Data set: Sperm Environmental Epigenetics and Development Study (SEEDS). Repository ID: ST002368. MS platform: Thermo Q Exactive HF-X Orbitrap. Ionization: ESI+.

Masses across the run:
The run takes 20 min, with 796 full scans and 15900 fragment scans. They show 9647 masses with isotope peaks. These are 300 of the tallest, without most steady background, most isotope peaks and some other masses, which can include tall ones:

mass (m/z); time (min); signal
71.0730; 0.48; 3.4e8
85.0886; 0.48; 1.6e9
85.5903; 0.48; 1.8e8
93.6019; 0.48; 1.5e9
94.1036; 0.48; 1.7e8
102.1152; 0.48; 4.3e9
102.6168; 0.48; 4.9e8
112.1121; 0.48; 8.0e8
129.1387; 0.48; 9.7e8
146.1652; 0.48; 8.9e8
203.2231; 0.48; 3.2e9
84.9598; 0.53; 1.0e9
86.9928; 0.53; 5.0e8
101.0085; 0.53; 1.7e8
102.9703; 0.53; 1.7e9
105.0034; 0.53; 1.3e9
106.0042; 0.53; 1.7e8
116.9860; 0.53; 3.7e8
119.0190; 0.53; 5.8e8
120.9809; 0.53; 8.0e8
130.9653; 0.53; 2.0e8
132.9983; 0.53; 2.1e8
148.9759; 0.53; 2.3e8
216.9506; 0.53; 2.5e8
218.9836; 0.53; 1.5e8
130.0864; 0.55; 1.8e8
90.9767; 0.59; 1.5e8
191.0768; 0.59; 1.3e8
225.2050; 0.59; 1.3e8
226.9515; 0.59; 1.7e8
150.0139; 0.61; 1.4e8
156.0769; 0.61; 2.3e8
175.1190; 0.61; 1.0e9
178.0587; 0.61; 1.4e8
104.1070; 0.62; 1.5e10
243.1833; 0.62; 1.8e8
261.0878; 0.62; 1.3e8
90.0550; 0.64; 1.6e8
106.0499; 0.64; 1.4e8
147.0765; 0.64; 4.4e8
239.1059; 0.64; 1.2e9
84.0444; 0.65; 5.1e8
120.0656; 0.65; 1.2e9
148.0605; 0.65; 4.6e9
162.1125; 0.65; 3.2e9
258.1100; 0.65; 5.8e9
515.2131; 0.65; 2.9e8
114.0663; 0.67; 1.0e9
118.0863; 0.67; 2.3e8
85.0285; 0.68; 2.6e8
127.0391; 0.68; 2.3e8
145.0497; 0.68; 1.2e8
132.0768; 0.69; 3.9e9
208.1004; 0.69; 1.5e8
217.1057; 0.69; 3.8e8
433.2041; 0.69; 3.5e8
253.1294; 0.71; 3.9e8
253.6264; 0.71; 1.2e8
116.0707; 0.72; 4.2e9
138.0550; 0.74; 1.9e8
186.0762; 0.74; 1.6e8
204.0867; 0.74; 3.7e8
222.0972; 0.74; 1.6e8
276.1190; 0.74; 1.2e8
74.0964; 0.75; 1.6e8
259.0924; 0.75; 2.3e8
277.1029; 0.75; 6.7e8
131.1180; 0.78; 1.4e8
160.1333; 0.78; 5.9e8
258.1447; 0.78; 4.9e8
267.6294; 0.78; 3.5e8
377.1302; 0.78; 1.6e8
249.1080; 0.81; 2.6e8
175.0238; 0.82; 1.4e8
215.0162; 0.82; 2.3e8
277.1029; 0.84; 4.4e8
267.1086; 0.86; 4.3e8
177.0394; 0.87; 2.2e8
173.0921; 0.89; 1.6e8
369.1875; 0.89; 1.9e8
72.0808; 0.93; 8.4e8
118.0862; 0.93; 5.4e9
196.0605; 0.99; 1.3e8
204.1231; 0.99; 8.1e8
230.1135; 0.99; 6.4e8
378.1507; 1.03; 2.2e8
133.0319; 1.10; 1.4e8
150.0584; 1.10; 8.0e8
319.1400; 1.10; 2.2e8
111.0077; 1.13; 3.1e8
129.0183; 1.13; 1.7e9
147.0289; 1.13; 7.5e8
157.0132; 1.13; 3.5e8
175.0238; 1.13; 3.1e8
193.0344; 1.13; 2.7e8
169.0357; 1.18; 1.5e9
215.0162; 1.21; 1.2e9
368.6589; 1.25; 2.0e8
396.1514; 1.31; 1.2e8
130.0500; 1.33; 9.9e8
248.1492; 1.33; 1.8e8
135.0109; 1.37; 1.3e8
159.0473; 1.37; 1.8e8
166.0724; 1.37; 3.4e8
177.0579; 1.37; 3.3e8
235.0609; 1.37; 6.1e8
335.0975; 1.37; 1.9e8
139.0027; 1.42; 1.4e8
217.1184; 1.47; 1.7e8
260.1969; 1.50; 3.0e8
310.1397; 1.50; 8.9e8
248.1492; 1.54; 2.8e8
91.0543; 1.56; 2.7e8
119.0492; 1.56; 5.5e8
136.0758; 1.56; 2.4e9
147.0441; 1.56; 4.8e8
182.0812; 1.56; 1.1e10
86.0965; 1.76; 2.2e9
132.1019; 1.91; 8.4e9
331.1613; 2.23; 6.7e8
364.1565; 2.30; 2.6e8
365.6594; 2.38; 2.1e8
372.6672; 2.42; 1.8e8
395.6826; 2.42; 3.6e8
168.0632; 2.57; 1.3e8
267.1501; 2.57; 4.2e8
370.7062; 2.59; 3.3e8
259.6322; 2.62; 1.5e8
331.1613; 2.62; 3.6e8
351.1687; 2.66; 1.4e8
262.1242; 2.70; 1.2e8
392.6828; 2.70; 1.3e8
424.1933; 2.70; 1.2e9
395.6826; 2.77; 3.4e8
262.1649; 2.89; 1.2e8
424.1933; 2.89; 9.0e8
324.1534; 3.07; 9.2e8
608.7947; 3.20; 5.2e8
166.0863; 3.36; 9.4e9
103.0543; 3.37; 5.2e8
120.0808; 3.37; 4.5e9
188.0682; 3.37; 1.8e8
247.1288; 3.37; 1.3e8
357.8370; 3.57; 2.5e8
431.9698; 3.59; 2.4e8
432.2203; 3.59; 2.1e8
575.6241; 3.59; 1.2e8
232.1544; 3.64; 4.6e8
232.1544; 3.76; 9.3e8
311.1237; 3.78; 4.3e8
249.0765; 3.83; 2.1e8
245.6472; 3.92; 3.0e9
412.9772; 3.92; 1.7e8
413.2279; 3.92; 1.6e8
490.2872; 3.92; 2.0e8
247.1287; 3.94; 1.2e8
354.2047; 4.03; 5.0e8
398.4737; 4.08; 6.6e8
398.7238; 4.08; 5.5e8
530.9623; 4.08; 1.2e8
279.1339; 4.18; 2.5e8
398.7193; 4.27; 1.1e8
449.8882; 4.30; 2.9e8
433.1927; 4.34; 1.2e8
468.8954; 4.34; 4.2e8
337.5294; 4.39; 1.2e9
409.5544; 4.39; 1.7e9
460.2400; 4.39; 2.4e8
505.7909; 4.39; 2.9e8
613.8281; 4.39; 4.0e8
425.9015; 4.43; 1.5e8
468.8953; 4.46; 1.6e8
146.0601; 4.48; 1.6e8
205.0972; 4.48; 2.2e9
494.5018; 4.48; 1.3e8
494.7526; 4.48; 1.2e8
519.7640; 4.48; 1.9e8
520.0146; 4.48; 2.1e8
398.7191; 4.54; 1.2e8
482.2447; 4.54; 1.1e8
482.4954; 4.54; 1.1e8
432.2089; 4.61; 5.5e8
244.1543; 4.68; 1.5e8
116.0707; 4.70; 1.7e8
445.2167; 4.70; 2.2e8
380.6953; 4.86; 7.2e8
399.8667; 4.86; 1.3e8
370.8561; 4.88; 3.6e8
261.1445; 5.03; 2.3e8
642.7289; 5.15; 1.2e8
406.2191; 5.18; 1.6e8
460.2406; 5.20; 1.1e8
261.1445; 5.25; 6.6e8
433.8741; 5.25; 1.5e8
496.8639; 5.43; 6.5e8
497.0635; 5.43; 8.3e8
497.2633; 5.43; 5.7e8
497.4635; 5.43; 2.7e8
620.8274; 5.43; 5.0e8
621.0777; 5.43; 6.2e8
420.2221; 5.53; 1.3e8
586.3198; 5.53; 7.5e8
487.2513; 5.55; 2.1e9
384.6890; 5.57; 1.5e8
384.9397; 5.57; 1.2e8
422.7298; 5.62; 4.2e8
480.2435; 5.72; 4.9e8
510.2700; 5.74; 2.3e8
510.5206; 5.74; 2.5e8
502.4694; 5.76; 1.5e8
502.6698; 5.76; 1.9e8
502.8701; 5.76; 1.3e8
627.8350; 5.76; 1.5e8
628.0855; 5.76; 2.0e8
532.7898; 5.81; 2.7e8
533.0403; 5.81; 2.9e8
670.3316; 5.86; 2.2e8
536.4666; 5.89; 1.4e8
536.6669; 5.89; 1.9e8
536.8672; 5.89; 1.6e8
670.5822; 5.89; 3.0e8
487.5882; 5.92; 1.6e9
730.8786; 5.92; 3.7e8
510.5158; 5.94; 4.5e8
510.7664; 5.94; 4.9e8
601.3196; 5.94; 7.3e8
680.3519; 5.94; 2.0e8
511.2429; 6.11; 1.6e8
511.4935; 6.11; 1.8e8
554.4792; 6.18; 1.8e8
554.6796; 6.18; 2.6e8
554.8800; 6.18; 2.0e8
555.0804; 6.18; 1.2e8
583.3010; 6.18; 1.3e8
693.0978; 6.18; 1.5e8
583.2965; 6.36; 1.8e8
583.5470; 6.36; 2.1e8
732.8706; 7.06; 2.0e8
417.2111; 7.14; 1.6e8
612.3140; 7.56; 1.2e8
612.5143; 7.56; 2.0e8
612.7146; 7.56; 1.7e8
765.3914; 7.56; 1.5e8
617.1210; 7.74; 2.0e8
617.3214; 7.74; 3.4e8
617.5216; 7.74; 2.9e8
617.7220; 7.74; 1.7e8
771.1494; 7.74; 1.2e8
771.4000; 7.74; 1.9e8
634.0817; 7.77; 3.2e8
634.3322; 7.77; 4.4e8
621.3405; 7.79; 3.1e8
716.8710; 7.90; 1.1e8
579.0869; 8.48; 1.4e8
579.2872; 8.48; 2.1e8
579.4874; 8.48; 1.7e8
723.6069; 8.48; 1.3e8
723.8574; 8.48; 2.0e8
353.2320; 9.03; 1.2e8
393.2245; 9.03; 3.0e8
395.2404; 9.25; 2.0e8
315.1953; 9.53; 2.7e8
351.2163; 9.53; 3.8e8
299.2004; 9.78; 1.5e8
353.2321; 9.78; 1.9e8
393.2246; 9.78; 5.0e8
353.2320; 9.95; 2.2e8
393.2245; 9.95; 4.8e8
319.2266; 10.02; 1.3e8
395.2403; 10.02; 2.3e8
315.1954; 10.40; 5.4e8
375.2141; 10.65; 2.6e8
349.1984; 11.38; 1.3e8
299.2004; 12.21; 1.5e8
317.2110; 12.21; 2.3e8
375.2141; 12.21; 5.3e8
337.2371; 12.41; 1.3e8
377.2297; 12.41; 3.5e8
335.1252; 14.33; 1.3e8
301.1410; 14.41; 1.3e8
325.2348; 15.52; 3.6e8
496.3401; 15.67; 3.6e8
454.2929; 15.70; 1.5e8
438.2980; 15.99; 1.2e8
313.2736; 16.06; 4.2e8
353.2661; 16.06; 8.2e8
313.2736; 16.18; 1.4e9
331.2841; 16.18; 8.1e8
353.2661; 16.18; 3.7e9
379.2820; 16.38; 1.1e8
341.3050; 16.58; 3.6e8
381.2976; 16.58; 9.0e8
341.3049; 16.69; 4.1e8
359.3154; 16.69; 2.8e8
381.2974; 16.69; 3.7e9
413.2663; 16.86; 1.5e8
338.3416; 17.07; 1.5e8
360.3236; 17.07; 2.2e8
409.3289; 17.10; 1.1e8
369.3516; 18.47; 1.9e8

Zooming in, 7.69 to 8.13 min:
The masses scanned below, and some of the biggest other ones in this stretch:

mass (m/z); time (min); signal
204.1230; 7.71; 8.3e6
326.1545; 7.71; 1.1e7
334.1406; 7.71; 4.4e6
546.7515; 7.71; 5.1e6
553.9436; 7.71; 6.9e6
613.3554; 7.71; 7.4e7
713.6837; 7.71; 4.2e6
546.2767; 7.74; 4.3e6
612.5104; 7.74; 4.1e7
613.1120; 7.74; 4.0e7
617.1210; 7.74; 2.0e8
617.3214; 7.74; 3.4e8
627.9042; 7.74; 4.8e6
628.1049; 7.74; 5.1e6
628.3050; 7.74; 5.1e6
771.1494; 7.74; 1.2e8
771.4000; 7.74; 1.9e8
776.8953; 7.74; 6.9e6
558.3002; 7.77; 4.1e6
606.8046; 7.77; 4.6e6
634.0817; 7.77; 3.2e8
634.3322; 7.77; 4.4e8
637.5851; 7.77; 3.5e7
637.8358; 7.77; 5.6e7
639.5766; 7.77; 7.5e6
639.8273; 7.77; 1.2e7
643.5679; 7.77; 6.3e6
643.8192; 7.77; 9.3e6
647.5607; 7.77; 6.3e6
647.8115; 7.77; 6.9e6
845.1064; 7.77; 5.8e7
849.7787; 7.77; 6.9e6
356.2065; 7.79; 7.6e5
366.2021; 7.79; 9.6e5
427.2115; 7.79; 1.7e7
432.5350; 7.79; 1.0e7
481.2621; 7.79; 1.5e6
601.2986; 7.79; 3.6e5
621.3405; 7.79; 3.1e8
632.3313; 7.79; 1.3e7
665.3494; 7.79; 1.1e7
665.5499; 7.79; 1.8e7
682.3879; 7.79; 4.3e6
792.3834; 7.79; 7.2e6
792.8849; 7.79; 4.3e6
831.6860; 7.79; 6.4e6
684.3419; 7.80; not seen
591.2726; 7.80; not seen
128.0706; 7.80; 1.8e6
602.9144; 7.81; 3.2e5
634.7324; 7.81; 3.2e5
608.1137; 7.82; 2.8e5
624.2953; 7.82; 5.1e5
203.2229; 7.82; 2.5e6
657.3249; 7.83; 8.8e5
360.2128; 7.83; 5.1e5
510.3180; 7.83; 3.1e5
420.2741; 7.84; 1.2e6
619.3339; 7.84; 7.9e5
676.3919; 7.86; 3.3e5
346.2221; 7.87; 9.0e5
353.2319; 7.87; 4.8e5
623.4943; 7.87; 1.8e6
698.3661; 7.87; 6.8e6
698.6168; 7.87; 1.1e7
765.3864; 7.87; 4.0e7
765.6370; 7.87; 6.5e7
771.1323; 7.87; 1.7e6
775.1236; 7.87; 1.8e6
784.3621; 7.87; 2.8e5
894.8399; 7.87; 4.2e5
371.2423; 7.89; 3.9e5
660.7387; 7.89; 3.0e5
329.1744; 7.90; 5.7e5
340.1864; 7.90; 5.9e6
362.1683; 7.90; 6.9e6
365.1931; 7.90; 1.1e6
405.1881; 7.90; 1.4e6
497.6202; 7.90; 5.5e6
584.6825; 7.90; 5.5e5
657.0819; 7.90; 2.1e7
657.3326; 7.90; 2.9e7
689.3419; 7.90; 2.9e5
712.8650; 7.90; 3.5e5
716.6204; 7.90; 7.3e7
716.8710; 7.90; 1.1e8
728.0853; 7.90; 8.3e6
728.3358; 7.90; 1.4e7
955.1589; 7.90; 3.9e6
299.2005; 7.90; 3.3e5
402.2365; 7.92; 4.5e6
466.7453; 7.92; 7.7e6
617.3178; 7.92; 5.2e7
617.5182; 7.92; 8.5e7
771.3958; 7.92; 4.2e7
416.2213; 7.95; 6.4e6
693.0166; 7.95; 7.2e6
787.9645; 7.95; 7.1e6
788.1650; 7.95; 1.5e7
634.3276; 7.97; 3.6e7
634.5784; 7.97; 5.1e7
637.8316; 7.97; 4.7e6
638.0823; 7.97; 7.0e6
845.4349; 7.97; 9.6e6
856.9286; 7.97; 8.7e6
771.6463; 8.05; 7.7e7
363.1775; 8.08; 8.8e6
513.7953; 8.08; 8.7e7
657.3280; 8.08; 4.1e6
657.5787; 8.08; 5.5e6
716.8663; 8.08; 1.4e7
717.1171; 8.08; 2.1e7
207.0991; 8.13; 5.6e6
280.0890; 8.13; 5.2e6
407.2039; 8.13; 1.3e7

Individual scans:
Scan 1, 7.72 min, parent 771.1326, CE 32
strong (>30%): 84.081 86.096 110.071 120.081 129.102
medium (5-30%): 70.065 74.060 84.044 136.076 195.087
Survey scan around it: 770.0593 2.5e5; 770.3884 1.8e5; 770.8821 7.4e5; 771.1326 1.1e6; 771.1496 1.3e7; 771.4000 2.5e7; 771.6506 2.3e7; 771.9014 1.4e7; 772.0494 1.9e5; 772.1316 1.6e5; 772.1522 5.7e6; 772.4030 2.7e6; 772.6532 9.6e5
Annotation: Small ions: 136.076 C8H10NO+, 129.102 C6H13N2O+, 120.081 C8H10N+, 110.071 C5H8N3+, 86.096 C5H12N+, 84.081 C5H10N+, 84.044 C4H6NO+, 74.060 C3H8NO+, 70.065 C4H8N+. No confident formula. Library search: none. The spectrum may be mixed.

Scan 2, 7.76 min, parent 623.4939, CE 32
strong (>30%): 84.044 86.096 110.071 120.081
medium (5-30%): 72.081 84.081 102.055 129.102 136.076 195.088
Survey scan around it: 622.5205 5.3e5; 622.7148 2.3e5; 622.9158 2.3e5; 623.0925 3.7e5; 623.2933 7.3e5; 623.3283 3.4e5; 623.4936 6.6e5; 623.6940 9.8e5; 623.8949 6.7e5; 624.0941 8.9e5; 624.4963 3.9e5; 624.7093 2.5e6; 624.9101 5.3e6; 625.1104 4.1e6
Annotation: Small ions: 136.076 C8H10NO+, 129.102 C6H13N2O+, 120.081 C8H10N+, 110.071 C5H8N3+, 102.055 C4H8NO2+, 86.096 C5H12N+, 84.081 C5H10N+, 84.044 C4H6NO+, 72.081 C4H10N+. No confident formula. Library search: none. The spectrum may be mixed.

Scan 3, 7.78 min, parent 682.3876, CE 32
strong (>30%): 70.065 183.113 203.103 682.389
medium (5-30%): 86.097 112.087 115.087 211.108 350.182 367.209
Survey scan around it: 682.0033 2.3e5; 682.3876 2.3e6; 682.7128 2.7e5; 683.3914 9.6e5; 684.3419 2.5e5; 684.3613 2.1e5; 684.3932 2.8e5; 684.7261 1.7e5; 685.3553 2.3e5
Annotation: Ion C30H52N9O9+, likely [M+H]+ of C30H51N9O9; structure open. Likely class: Polypeptides.
Possible structures for C30H51N9O9 [M+H]+ (probability): CCC(C)C(NC(=O)C(CCCNC(=N)N)NC(=O)C(NC(=O)C1CCC(=O)N1)C(C)C)C(=O)N1CCCC1C(=O)NC(CO)C(=O)O (in silico) 0.13 | something else 0.87
Fragment ions: 682.389 = precursor | 367.209 = C16H27N6O4+ | 211.108 = C10H15N2O3+ | 203.103 = C8H15N2O4+ | 183.113 = C9H15N2O2+ | 115.087 = C5H11N2O+ | 112.087 = C5H10N3+ | 86.097 = C5H12N+ | 70.065 = C4H8N+

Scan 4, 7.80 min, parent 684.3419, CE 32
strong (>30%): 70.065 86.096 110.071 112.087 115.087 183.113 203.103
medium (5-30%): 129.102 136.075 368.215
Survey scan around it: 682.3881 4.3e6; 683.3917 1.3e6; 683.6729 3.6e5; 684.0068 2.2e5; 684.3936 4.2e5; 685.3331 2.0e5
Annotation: Small ions: 129.102 C6H13N2O+, 115.087 C5H11N2O+, 112.087 C5H10N3+, 110.071 C5H8N3+, 86.096 C5H12N+, 70.065 C4H8N+. No confident formula. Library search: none.

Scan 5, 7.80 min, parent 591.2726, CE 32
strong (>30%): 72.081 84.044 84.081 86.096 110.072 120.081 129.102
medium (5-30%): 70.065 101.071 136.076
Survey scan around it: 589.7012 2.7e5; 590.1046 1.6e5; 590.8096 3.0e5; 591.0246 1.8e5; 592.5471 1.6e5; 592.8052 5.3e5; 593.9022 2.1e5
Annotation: Small ions: 136.076 C8H10NO+, 129.102 C6H13N2O+, 120.081 C8H10N+, 110.072 C5H8N3+, 101.071 C4H9N2O+, 86.096 C5H12N+, 84.081 C5H10N+, 84.044 C4H6NO+, 72.081 C4H10N+, 70.065 C4H8N+. No confident formula. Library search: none.

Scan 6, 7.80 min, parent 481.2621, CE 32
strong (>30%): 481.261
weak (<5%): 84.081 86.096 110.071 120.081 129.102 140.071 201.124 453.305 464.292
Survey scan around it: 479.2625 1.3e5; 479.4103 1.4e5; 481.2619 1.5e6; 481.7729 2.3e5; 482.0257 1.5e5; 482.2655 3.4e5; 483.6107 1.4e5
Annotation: Small ions: 140.071 C7H10NO2+, 120.081 C8H10N+, 110.071 C5H8N3+, 86.096 C5H12N+, 84.081 C5H10N+. Formula candidates: C18H37N6O9+, score 0.14. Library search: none.

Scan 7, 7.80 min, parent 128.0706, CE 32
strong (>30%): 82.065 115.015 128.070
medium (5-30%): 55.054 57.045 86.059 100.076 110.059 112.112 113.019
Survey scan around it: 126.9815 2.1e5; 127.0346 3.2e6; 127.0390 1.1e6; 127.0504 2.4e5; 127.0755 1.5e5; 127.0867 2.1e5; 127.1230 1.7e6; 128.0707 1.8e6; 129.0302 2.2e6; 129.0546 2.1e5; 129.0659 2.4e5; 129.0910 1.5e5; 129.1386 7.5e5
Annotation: Ion formula C6H10NO2+; adduct and structure open. Likely class: Carboxylic acids and derivatives.
Possible structures (probability): 2,3,4,5-tetrahydropyridine-2-carboxylic acid, O=C(O)C1CCCC=N1 as [M+H]+ 0.12 | O=C(O)C1CCC(O)CN1 as [M+H-H2O]+ 0.06 | Allysine, NC(CCCC=O)C(=O)O as [M+H-H2O]+ 0.04 | something else 0.78
Fragment ions: 128.070 = precursor | 110.059 = C6H8NO+ | 100.076 = C5H10NO+ | 86.059 = C4H8NO+ | 82.065 = C5H8N+ | 55.054 = C4H7+

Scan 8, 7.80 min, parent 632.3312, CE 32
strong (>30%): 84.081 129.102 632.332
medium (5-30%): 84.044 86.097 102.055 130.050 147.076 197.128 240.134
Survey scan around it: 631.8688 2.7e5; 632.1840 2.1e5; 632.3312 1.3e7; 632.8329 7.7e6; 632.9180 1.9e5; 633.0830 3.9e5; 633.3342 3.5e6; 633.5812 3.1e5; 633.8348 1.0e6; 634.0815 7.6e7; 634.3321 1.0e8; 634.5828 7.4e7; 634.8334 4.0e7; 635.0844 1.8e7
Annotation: Small ions: 147.076 C5H11N2O3+, 130.050 C5H8NO3+, 129.102 C6H13N2O+, 102.055 C4H8NO2+, 86.097 C5H12N+, 84.081 C5H10N+, 84.044 C4H6NO+. Formula candidates: C34H47N3NaO7+, score 0.10. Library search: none.

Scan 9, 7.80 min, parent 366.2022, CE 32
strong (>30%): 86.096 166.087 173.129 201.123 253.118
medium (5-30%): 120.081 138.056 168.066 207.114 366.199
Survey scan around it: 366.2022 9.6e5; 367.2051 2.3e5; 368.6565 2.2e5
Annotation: Tentatively Leu-Ser-Phe, CC(C)CC(N)C(=O)NC(CO)C(=O)NC(Cc1ccccc1)C(=O)O or a related isomer (C18H27N3O5, [M+H]+). Likely class: Polypeptides.
Possible structures for C18H27N3O5 [M+H]+ (probability): Leu-Ser-Phe, CC(C)CC(N)C(=O)NC(CO)C(=O)NC(Cc1ccccc1)C(=O)O 0.32 | Ile-Ser-Phe, CCC(C)C(N)C(=O)NC(CO)C(=O)NC(Cc1ccccc1)C(=O)O 0.10 | something else 0.58
Fragment ions: 366.199 = precursor | 253.118 = C12H17N2O4+ | 201.123 = C9H17N2O3+ | 173.129 = C8H17N2O2+ | 168.066 = C8H10NO3+ | 166.087 = C9H12NO2+ | 138.056 = C7H8NO2+ | 120.081 = C8H10N+ | 86.096 = C5H12N+

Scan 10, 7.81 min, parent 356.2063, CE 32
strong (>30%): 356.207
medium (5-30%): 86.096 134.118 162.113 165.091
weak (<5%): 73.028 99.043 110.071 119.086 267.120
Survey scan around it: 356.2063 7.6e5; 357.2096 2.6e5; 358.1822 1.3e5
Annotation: Formula candidates: C18H30NO6+, score 0.57. Under C18H30NO6+: fragments: 165.091 C10H13O2+, 162.113 C7H16NO3+, 119.086 C9H11+, 99.043 C5H7O2+, 73.028 C3H5O2+. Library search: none.

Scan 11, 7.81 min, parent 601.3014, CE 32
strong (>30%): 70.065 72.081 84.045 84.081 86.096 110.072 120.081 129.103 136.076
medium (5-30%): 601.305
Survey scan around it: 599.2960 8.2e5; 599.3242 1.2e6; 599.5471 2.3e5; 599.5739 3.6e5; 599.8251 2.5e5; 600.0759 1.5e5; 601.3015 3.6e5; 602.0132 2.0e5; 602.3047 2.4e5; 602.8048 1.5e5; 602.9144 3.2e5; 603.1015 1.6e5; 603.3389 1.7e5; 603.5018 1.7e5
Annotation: Small ions: 136.076 C8H10NO+, 129.103 C6H13N2O+, 120.081 C8H10N+, 110.072 C5H8N3+, 86.096 C5H12N+, 84.081 C5H10N+, 84.045 C4H6NO+, 72.081 C4H10N+, 70.065 C4H8N+. No confident formula. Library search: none.

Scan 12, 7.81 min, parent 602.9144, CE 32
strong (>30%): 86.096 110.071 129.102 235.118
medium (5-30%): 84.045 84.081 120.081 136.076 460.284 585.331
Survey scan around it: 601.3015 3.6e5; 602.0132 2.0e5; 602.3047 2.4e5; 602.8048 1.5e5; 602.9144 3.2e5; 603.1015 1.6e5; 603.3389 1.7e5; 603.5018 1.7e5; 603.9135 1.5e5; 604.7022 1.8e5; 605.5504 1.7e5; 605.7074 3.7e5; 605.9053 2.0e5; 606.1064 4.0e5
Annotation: Small ions: 136.076 C8H10NO+, 120.081 C8H10N+, 110.071 C5H8N3+, 86.096 C5H12N+, 84.081 C5H10N+, 84.045 C4H6NO+. No confident formula. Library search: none. The spectrum may be mixed.

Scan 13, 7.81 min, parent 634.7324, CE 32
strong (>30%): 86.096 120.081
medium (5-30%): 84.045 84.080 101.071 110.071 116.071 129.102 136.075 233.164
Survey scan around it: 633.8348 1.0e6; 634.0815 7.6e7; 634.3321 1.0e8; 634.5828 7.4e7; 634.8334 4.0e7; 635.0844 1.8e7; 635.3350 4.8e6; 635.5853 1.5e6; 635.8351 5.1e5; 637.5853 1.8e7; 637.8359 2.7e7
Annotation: Small ions: 120.081 C8H10N+, 116.071 C5H10NO2+, 110.071 C5H8N3+, 101.071 C4H9N2O+, 86.096 C5H12N+, 84.080 C5H10N+, 84.045 C4H6NO+. No confident formula. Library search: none. The spectrum may be mixed.

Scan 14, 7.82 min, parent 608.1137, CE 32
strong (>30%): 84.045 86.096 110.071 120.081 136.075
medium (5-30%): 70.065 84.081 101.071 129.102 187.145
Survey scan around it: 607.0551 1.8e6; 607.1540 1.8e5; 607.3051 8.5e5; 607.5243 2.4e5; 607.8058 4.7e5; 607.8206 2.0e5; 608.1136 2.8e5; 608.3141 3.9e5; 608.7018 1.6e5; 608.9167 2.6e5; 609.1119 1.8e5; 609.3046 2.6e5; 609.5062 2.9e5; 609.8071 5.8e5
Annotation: Small ions: 129.102 C6H13N2O+, 120.081 C8H10N+, 110.071 C5H8N3+, 101.071 C4H9N2O+, 86.096 C5H12N+, 84.081 C5H10N+, 84.045 C4H6NO+, 70.065 C4H8N+. No confident formula. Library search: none. The spectrum may be mixed.

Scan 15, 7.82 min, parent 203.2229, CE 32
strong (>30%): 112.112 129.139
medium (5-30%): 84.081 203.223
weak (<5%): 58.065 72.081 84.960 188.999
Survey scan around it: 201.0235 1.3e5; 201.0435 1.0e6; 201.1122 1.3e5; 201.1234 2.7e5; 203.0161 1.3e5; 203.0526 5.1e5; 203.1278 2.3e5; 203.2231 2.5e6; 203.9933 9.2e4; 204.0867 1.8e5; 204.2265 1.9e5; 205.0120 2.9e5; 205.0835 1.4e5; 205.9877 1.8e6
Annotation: Spermine, C10H26N4, [M+H]+, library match (level 2). SMILES NCCCNCCCCNCCCN. Belongs to Organic nitrogen compounds > Organonitrogen compounds.
Fragment ions: 203.223 = precursor | 129.139 = C7H17N2+ | 84.081 = C5H10N+ | 72.081 = C4H10N+ | 58.065 = C3H8N+

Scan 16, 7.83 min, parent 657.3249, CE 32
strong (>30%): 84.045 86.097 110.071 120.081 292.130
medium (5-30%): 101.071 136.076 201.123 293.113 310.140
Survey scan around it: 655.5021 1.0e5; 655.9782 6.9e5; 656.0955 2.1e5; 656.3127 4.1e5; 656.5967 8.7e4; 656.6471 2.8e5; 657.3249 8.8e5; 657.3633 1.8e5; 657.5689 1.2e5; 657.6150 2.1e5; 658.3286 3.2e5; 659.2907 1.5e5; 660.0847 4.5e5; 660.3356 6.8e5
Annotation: Ion C32H45N6O9+, likely [M+H]+ of C32H44N6O9; structure open. Likely class: Carboxylic acids and derivatives.
Possible structures for C32H44N6O9 [M+H]+ (probability): CCC(C)C(NC(=O)C(CO)NC(=O)C(N)Cc1ccccc1)C(=O)NC(CCC(N)=O)C(=O)NC(Cc1ccc(O)cc1)C(=O)O (in silico) 0.18 | something else 0.82
Fragment ions: 310.140 = C14H20N3O5+ | 293.113 = C14H17N2O5+ | 292.130 = C14H18N3O4+ | 201.123 = C9H17N2O3+ | 136.076 = C8H10NO+ | 120.081 = C8H10N+ | 110.071 = C5H8N3+ | 101.071 = C4H9N2O+ | 86.097 = C5H12N+ | 84.045 = C4H6NO+

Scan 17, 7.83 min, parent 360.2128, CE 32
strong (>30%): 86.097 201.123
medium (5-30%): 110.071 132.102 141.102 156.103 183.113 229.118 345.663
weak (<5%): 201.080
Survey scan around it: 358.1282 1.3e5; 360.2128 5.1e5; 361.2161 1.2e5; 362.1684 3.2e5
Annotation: Ion C16H30N3O6+, likely [M+H]+ of C16H29N3O6; structure open. Likely class: Polypeptides.
Possible structures for C16H29N3O6 [M+H]+ (probability): Asp-Ile-Ile, CCC(C)C(NC(=O)C(NC(=O)C(N)CC(=O)O)C(C)CC)C(=O)O 0.11 | Asp-Leu-Ile, CCC(C)C(NC(=O)C(CC(C)C)NC(=O)C(N)CC(=O)O)C(=O)O 0.08 | Asp-Leu-Leu, CC(C)CC(NC(=O)C(CC(C)C)NC(=O)C(N)CC(=O)O)C(=O)O 0.07 | Asp-Ile-Leu, CCC(C)C(NC(=O)C(N)CC(=O)O)C(=O)NC(CC(C)C)C(=O)O 0.07 | something else 0.67
Fragment ions: 229.118 = C10H17N2O4+ | 201.123 = C9H17N2O3+ | 183.113 = C9H15N2O2+ | 156.103 = C8H14NO2+ | 141.102 = C7H13N2O+ | 132.102 = C6H14NO2+ | 110.071 = C5H8N3+ | 86.097 = C5H12N+

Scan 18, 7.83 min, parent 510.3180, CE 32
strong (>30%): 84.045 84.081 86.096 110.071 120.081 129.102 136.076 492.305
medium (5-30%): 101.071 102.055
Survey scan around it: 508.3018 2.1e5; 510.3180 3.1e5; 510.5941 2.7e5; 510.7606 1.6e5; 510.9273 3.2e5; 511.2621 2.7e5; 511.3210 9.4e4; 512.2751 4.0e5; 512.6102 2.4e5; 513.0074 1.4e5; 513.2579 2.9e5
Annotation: Formula candidates: C26H44N3O7+, score 0.65. The first would be C26H43N3O7 as [M+H]+. Under C26H44N3O7+: peaks explained: 136.076 C8H10NO+, 129.102 C6H13N2O+, 120.081 C8H10N+, 110.071 C5H8N3+, 102.055 C4H8NO2+, 101.071 C4H9N2O+, 86.096 C5H12N+, 84.081 C5H10N+, 84.045 C4H6NO+. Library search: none. The spectrum may be mixed.

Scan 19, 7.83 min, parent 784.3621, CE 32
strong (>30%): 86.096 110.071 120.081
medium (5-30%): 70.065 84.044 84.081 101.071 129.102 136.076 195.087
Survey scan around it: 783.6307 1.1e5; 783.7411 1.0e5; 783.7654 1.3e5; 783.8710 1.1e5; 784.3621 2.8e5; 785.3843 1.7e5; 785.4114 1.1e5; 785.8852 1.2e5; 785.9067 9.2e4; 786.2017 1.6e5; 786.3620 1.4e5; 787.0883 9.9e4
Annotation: Small ions: 136.076 C8H10NO+, 129.102 C6H13N2O+, 120.081 C8H10N+, 110.071 C5H8N3+, 101.071 C4H9N2O+, 86.096 C5H12N+, 84.081 C5H10N+, 84.044 C4H6NO+, 70.065 C4H8N+. No confident formula. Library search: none. The spectrum may be mixed.

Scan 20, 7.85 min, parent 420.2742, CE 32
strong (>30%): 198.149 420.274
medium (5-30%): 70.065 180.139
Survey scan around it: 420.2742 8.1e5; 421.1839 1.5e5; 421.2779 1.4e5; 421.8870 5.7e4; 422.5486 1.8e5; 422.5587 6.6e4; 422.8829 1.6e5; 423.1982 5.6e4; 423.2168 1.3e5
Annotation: Ion formula probably C24H38NO5+.
Fragment ions: 420.274 = precursor | 198.149 = C11H20NO2+ | 180.139 = C11H18NO+ | 70.065 = C4H8N+

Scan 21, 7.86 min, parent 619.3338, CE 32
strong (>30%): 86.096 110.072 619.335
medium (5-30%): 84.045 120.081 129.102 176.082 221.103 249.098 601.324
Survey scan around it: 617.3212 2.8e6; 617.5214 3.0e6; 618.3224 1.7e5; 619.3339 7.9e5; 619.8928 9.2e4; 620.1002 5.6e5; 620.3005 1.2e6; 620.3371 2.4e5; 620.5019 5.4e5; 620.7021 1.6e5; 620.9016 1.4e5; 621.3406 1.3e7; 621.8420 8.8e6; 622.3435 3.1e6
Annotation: Mass differences fit H2O to 601.324. Formula candidates: C31H47N4O9+, score 0.54. The first would be C31H46N4O9 as [M+H]+. Under C31H47N4O9+: fragments: 601.324 C31H45N4O8+, 176.082 C9H10N3O+, 129.102 C6H13N2O+, 120.081 C8H10N+, 110.072 C5H8N3+, 86.096 C5H12N+, 84.045 C4H6NO+. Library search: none.

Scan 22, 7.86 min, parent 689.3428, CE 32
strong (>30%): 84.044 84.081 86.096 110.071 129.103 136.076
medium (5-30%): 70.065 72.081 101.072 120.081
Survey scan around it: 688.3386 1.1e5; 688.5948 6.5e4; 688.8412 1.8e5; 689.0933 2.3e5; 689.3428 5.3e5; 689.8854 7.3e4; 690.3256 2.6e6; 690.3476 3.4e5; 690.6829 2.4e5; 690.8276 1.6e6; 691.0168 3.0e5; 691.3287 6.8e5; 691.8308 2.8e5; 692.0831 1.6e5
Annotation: Small ions: 136.076 C8H10NO+, 129.103 C6H13N2O+, 120.081 C8H10N+, 110.071 C5H8N3+, 101.072 C4H9N2O+, 86.096 C5H12N+, 84.081 C5H10N+, 84.044 C4H6NO+, 72.081 C4H10N+, 70.065 C4H8N+. No confident formula. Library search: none. The spectrum may be mixed.

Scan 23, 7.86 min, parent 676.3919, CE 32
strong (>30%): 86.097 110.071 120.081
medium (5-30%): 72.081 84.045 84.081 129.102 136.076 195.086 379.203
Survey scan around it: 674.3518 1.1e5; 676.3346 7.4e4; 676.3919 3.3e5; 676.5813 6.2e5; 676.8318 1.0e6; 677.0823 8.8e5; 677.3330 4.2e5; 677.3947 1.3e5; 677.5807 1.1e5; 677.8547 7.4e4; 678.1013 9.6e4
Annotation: Small ions: 136.076 C8H10NO+, 120.081 C8H10N+, 110.071 C5H8N3+, 86.097 C5H12N+, 84.081 C5H10N+, 84.045 C4H6NO+, 72.081 C4H10N+. Formula candidates: C34H54N5O9+, score 0.10. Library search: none. The spectrum may be mixed.

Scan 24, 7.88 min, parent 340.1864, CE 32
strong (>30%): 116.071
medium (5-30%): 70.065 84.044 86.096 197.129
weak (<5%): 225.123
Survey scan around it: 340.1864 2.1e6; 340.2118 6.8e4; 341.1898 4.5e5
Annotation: Tentatively CCC(C)C(NC(=O)C1CCC(=O)N1)C(=O)N1CCCC1C(=O)O or a related isomer (C16H25N3O5, [M+H]+).
Fragment ions: 197.129 = C10H17N2O2+ | 116.071 = C5H10NO2+ | 86.096 = C5H12N+ | 84.044 = C4H6NO+ | 70.065 = C4H8N+

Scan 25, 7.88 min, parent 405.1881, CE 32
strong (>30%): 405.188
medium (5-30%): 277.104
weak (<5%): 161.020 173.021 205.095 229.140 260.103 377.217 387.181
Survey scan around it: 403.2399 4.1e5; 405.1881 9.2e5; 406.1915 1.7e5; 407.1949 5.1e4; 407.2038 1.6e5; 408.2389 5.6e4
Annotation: Ion formula probably C20H30NaO7+. This scan alone may not settle the call.

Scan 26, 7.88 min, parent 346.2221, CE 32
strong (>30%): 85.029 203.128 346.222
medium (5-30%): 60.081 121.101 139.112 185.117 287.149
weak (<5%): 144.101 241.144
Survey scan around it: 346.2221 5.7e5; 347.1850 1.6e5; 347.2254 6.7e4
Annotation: Fragments are those of a acylcarnitine. Mass fits CAR 10:1;O2, C17H31NO6, as [M+H]+. The places of the oxygens and of any double bond are not determined.
Fragment ions: 346.222 = precursor | 287.149 = C14H23O6+ | 241.144 = C13H21O4+ | 203.128 = C10H19O4+ | 185.117 = C10H17O3+ | 144.101 = C7H14NO2+ | 139.112 = C9H15O+ | 121.101 = C9H13+ | 85.029 = C4H5O2+ | 60.081 = C3H10N+

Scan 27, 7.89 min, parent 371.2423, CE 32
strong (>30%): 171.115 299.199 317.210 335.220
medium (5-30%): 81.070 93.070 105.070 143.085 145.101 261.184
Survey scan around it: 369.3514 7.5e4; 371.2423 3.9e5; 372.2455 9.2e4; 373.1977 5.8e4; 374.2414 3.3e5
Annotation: Ion formula C20H35O6+; adduct and structure open.
Fragment ions: 317.210 = C20H29O3+ | 145.101 = C11H13+ | 143.085 = C11H11+ | 105.070 = C8H9+ | 93.070 = C7H9+ | 81.070 = C6H9+

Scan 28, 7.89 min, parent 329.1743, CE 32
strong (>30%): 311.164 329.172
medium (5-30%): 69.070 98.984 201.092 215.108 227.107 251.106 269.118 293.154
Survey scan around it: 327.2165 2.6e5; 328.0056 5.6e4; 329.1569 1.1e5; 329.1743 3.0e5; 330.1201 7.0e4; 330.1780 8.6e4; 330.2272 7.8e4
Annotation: Mass differences fit H2O to 311.164, 2 H2O to 293.154. Small ions: 69.070 C5H9+. No confident formula. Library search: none.

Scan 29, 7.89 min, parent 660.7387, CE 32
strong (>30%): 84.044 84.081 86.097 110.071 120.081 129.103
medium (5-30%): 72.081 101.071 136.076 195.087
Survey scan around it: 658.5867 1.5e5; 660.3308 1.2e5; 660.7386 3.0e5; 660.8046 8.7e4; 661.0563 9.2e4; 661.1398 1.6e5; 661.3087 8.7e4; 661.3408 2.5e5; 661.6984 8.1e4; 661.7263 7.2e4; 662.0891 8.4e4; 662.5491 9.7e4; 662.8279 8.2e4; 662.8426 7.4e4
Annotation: Small ions: 136.076 C8H10NO+, 129.103 C6H13N2O+, 120.081 C8H10N+, 110.071 C5H8N3+, 101.071 C4H9N2O+, 86.097 C5H12N+, 84.081 C5H10N+, 84.044 C4H6NO+, 72.081 C4H10N+. No confident formula. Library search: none. The spectrum may be mixed.

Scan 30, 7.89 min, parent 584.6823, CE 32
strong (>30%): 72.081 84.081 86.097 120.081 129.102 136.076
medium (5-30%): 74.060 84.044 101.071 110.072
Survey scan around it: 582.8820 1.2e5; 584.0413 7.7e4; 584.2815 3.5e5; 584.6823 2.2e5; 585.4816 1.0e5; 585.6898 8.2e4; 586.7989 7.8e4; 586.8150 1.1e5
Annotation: Small ions: 136.076 C8H10NO+, 129.102 C6H13N2O+, 120.081 C8H10N+, 110.072 C5H8N3+, 101.071 C4H9N2O+, 86.097 C5H12N+, 84.081 C5H10N+, 84.044 C4H6NO+, 74.060 C3H8NO+, 72.081 C4H10N+. No confident formula. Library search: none. The spectrum may be mixed.

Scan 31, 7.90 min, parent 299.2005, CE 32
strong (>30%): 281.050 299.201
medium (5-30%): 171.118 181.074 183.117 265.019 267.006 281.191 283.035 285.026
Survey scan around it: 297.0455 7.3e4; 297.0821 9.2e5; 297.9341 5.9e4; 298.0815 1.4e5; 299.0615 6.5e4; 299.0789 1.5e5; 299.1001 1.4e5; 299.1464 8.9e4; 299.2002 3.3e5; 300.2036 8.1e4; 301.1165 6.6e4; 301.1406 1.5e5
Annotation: Ion formula C20H27O2+; adduct and structure open. The spectrum may be mixed.

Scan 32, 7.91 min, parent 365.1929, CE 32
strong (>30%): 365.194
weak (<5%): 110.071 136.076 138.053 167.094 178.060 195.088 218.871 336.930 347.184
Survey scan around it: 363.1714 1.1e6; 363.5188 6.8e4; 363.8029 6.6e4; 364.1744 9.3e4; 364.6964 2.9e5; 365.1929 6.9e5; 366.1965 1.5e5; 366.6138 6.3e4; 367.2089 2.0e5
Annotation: Formula candidates: C16H25N6O4+, score 0.72. The first would be C16H24N6O4 as [M+H]+. Under C16H25N6O4+: fragment formulas: 347.184 C16H23N6O3+, 195.088 C8H11N4O2+, 167.094 C7H11N4O+, 136.076 C8H10NO+, 110.071 C5H8N3+. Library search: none.

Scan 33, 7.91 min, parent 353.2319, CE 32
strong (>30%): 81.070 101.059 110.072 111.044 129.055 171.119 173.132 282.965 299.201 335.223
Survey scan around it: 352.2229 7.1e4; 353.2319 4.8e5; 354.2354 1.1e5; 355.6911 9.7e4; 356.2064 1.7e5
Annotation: Ion C20H33O5+, likely [M+H]+ of C20H32O5; structure open.
Possible structures (probability): PGI2, CCCCCC(O)C=CC1C(O)CC2OC(=CCCCC(=O)O)CC21 as [M+H]+ 0.33 | 6-keto-PGF1a, CCCCCC(O)C=CC1C(O)CC(O)C1CC(=O)CCCCC(=O)O as [M+H-H2O]+ 0.11 | Prostaglandin H2, CCCCCC(O)C=CC1C2CC(OO2)C1CC=CCCCC(=O)O as [M+H]+ 0.08 | something else 0.48
Fragment ions: 299.201 = C20H27O2+ | 173.132 = C13H17+ | 129.055 = C6H9O3+ | 111.044 = C6H7O2+ | 101.059 = C5H9O2+ | 81.070 = C6H9+

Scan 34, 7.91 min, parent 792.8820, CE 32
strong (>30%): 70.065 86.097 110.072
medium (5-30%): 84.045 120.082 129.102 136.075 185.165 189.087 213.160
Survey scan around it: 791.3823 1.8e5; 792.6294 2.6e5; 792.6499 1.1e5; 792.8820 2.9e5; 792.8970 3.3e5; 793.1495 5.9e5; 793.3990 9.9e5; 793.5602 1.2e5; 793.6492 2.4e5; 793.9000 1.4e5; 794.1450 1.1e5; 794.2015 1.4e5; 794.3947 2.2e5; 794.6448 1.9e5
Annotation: Small ions: 129.102 C6H13N2O+, 110.072 C5H8N3+, 86.097 C5H12N+, 84.045 C4H6NO+, 70.065 C4H8N+. No confident formula. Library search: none. The spectrum may be mixed.

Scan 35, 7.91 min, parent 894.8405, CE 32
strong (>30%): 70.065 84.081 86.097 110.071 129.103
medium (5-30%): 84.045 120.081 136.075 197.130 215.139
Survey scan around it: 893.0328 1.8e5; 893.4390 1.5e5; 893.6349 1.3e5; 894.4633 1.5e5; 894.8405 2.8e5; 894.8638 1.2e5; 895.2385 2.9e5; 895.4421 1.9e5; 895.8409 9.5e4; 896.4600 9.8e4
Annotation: Small ions: 129.103 C6H13N2O+, 120.081 C8H10N+, 110.071 C5H8N3+, 86.097 C5H12N+, 84.081 C5H10N+, 84.045 C4H6NO+, 70.065 C4H8N+. No confident formula. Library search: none. The spectrum may be mixed.

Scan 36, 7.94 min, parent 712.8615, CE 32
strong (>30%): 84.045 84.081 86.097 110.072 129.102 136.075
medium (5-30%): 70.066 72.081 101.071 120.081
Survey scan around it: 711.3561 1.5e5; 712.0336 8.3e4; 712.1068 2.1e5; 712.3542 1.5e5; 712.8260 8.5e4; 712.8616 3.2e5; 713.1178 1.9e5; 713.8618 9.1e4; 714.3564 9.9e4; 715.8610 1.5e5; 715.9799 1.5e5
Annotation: Small ions: 129.102 C6H13N2O+, 120.081 C8H10N+, 110.072 C5H8N3+, 101.071 C4H9N2O+, 86.097 C5H12N+, 84.081 C5H10N+, 84.045 C4H6NO+, 72.081 C4H10N+, 70.066 C4H8N+. No confident formula. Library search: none. The spectrum may be mixed.

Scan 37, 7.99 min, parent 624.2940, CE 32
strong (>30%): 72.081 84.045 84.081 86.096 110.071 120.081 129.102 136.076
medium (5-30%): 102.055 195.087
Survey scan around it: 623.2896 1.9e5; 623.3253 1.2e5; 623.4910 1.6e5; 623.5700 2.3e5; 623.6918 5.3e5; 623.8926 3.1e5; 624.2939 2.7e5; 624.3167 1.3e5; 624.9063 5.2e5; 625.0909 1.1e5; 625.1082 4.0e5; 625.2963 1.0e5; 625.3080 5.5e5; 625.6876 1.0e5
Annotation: Small ions: 136.076 C8H10NO+, 129.102 C6H13N2O+, 120.081 C8H10N+, 110.071 C5H8N3+, 102.055 C4H8NO2+, 86.096 C5H12N+, 84.081 C5H10N+, 84.045 C4H6NO+, 72.081 C4H10N+. No confident formula. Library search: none. The spectrum may be mixed.

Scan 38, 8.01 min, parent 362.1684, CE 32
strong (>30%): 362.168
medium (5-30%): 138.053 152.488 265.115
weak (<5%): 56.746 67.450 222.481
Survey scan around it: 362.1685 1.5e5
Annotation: Appears at about the same time as scan 24, and together they fit one molecule, C16H25N3O5, as [M+H]+ there and [M+Na]+ here. So this ion is probably C16H25N3NaO5+.

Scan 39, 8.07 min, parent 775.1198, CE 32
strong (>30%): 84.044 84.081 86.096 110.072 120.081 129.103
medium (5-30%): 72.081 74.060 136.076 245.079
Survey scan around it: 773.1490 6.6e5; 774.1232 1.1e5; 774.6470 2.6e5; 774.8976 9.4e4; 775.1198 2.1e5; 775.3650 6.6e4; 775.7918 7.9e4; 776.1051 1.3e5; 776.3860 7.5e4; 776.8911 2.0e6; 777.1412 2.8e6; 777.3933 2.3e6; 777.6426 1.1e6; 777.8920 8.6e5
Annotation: Small ions: 136.076 C8H10NO+, 129.103 C6H13N2O+, 120.081 C8H10N+, 110.072 C5H8N3+, 86.096 C5H12N+, 84.081 C5H10N+, 84.044 C4H6NO+, 74.060 C3H8NO+, 72.081 C4H10N+. No confident formula. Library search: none. The spectrum may be mixed.

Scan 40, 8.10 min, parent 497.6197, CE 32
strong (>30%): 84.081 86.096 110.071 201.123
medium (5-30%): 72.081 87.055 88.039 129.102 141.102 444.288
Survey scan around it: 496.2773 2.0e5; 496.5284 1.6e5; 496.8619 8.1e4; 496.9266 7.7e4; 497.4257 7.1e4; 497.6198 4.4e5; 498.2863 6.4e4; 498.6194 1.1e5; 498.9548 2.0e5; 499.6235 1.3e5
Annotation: Small ions: 141.102 C7H13N2O+, 129.102 C6H13N2O+, 110.071 C5H8N3+, 88.039 C3H6NO2+, 87.055 C3H7N2O+, 86.096 C5H12N+, 84.081 C5H10N+, 72.081 C4H10N+. No confident formula. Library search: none.

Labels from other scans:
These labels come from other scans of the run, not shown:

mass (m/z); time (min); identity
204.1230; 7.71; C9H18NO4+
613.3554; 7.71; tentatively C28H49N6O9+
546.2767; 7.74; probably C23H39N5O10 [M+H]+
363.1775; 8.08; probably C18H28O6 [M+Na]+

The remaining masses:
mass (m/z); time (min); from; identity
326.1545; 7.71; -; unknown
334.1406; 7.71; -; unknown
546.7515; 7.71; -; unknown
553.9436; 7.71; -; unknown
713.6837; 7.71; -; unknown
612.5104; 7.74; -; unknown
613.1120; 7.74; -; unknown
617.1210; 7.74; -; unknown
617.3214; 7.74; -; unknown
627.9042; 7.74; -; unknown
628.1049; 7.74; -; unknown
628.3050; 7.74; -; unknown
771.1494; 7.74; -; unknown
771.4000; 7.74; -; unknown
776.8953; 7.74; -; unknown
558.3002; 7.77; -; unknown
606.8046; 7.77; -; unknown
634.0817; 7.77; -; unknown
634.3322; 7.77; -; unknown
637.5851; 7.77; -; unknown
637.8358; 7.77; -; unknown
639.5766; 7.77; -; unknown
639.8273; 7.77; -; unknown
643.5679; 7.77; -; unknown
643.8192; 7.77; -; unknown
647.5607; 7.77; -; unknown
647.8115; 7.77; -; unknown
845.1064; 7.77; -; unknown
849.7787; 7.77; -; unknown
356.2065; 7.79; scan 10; unknown
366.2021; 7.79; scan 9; tentatively Leu-Ser-Phe or an isomer, C18H27N3O5 [M+H]+
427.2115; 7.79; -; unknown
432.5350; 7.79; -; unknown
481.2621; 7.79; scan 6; unknown
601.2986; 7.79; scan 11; unknown
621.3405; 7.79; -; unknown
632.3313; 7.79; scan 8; unknown
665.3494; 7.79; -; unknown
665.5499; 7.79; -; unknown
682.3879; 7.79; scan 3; probably C30H51N9O9 [M+H]+
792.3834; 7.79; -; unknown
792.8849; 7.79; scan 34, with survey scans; probably an isotope peak of 792.3834
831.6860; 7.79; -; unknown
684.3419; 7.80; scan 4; unknown
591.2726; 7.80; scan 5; unknown
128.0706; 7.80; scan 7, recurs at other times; C6H10NO2+ (perhaps background, or a peak's tail)
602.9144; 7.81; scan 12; unknown
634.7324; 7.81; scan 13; unknown
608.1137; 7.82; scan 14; unknown
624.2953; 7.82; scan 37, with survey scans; probably an isotope peak of 623.2936
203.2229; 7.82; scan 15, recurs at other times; putatively Spermine, C10H26N4 [M+H]+ (perhaps background, or a peak's tail)
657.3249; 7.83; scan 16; probably C32H44N6O9 [M+H]+
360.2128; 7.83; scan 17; probably C16H29N3O6 [M+H]+
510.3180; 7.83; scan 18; unknown
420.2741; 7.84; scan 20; tentatively C24H38NO5+
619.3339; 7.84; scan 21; unknown
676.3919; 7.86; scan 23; unknown
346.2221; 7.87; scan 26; CAR 10:1;O2, C17H31NO6 [M+H]+
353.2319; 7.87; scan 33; probably C20H32O5 [M+H]+
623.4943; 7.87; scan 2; unknown
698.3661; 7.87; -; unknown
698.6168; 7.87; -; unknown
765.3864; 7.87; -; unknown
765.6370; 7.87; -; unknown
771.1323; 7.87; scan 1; unknown
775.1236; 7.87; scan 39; unknown
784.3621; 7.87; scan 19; unknown
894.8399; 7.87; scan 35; unknown
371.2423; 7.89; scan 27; C20H35O6+
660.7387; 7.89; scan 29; unknown
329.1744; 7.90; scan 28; unknown
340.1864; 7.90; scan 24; tentatively CCC(C)C(NC(=O)C1CCC(=O)N1)C(=O)N1CCCC1C(=O)O or an isomer, C16H25N3O5 [M+H]+
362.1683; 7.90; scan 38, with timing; probably [M+Na]+ of the molecule that gives 340.1864 (tentatively CCC(C)C(NC(=O)C1CCC(=O)N1)C(=O)N1CCCC1C(=O)O or an isomer)
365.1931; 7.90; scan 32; unknown
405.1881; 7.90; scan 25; tentatively C20H30NaO7+
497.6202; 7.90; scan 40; unknown
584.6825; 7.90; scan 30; unknown
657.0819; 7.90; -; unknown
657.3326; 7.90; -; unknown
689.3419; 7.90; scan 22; unknown
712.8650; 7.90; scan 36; unknown
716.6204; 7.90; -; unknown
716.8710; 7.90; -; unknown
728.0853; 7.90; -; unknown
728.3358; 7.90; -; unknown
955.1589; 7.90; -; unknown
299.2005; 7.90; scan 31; probably C20H27O2+ (the spectrum may be mixed)
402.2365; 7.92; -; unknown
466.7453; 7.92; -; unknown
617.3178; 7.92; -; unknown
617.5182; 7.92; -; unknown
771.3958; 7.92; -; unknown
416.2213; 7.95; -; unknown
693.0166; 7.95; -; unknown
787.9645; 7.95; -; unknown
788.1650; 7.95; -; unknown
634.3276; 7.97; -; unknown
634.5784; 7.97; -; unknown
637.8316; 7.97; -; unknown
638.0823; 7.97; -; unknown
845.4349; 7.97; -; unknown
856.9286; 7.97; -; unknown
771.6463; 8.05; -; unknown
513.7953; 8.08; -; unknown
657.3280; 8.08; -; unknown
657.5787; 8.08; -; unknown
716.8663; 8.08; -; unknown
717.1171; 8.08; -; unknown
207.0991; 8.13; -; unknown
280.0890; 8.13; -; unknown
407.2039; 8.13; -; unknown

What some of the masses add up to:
- At 7.90 min, 2 masses probably come from one molecule, tentatively CCC(C)C(NC(=O)C1CCC(=O)N1)C(=O)N1CCCC1C(=O)O or an isomer (C16H25N3O5): 340.1864 [M+H]+ and 362.1683 [M+Na]+.